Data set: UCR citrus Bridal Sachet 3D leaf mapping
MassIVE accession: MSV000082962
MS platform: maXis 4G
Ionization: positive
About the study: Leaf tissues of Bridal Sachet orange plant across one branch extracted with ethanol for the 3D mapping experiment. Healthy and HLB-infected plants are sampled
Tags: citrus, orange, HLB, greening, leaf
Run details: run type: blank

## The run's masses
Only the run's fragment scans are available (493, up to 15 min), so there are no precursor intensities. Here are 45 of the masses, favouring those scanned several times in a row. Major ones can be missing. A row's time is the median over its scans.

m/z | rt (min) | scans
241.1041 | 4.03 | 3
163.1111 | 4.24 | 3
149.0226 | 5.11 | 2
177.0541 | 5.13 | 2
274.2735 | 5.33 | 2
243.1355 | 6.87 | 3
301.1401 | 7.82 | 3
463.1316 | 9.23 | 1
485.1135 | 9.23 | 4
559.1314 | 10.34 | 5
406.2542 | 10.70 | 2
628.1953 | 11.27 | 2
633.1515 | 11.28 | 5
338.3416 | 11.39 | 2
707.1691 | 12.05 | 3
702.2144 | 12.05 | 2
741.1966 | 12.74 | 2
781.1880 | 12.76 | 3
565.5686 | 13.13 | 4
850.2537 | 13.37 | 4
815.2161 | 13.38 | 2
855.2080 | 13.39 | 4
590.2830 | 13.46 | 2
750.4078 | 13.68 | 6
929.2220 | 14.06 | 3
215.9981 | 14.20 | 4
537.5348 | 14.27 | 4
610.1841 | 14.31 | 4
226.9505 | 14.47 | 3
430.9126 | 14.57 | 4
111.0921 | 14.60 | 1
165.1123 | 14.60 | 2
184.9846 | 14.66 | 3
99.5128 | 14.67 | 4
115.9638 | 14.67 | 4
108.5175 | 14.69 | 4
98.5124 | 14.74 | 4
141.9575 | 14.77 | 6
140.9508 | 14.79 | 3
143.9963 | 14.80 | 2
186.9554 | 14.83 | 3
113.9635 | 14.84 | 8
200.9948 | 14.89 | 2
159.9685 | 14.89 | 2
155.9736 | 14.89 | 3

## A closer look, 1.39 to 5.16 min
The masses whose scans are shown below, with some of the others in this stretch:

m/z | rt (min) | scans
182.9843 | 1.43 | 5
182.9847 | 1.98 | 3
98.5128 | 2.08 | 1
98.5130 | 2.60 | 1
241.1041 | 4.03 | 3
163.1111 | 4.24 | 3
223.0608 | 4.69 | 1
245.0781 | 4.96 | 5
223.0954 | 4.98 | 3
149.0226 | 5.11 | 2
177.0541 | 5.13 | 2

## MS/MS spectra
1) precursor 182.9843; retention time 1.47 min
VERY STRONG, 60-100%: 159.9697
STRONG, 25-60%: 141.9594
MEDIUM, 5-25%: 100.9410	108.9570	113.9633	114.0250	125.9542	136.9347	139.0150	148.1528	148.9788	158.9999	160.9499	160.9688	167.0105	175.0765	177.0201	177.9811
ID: Reads as inorganic or metal-containing ion. A better scan would help confirm this. (p = 0.78)

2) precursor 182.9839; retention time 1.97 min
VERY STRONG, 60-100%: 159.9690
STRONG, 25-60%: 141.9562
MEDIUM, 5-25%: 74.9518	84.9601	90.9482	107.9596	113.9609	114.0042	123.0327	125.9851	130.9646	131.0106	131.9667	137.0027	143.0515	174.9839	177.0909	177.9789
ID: Reads as inorganic or metal-containing ion. A better scan would help confirm this. (p = 0.78)

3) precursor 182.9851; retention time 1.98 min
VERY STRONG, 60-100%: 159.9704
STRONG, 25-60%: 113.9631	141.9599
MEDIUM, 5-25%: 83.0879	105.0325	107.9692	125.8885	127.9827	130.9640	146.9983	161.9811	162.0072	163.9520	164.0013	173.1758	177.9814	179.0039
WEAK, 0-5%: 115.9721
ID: Reads as inorganic or metal-containing ion. A better scan would help confirm this. (p = 0.77)

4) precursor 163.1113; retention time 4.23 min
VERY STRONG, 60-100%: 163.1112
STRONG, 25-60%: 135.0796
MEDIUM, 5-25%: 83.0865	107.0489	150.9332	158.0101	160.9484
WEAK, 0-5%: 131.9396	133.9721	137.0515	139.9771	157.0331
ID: Ion C11H15O+, likely [M+H]+ of C11H14O; structure open. (p = 0.73).
Chance of each structure for C11H14O [M+H]+: 1-cyclopropyl-3-ethoxybenzene, CCOc1cccc(C2CC2)c1: 0.09 | 1-ethoxy-2-prop-2-enylbenzene, C=CCc1ccccc1OCC: 0.05 | 7,8-dimethyl-3,4-dihydro-2H-chromene, Cc1ccc2c(c1C)OCCC2: 0.04 | 1-ethoxy-4-prop-2-enylbenzene, C=CCc1ccc(OCC)cc1: 0.04 | other: 0.78
Annotated peaks: 83.0865 = C6H11+ (C5H4O lost) | 107.0489 = C7H7O+ (C4H8 lost) | 135.0796 = C9H11O+ (C2H4 lost) | 163.1112 = C11H15O+ (precursor)

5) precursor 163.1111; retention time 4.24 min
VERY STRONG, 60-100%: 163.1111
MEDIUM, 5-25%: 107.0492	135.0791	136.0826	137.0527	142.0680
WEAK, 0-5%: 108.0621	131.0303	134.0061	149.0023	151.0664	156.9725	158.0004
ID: Ion C11H15O+, likely [M+H]+ of C11H14O; structure open.

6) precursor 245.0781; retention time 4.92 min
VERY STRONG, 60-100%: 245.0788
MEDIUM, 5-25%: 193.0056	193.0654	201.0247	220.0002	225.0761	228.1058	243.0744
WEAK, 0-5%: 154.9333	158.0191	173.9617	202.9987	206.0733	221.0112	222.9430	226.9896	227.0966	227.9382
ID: Best ion formula, uncertain: C12H14NaO4+. Another ion of the same compound would help confirm this.

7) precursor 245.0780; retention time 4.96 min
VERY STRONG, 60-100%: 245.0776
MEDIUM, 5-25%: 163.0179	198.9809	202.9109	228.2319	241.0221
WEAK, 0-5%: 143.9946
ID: The ion is C12H14NaO4+. Another ion of the same compound would help confirm this.

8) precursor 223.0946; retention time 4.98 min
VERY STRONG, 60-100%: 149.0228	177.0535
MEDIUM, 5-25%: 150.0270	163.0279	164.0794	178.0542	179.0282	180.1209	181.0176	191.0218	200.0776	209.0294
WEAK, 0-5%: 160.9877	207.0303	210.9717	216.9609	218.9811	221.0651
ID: Likely Diethyl phthalate, CCOC(=O)c1ccccc1C(=O)OCC (C12H14O4, [M+H]+). A better scan would help confirm this. (p = 0.75).
Chance of each structure for C12H14O4 [M+H]+: Diethyl phthalate, CCOC(=O)c1ccccc1C(=O)OCC: 0.75 | 3,3-diethoxy-2-benzofuran-1-one, CCOC1(OCC)OC(=O)c2ccccc21: 0.06 | other: 0.19
Annotated peaks: 149.0228 = C8H5O3+ (C4H10O lost) | 177.0535 = C10H9O3+ (C2H6O lost)

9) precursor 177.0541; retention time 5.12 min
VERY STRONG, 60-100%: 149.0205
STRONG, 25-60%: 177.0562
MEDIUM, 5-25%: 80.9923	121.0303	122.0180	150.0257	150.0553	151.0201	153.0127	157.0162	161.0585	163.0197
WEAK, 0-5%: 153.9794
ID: The ion is C10H9O3+. A better scan would help confirm this. Much of the strong signal is not assigned to this ion.

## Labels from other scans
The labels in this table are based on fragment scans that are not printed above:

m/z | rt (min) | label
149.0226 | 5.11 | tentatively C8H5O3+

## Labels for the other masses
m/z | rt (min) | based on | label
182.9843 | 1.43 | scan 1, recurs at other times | probably an inorganic or metal-containing ion (perhaps background, or a peak's tail)
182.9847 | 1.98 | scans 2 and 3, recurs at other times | probably an inorganic or metal-containing ion (perhaps background, or a peak's tail)
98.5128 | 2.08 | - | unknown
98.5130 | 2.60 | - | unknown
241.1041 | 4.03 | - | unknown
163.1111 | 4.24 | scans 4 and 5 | probably C11H14O [M+H]+
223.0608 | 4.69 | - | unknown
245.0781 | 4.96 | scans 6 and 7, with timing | probably [M+Na]+ of the molecule that gives 223.0954 (likely Diethyl phthalate), usually a lab contaminant
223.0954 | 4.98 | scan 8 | likely Diethyl phthalate, C12H14O4 [M+H]+, usually a lab contaminant
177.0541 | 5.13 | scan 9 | probably C10H9O3+ (the spectrum may be mixed)

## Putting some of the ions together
- At 4.98 min, 2 masses probably come from one molecule, likely Diethyl phthalate (C12H14O4), usually a lab contaminant: 223.0954 [M+H]+ and 245.0781 [M+Na]+.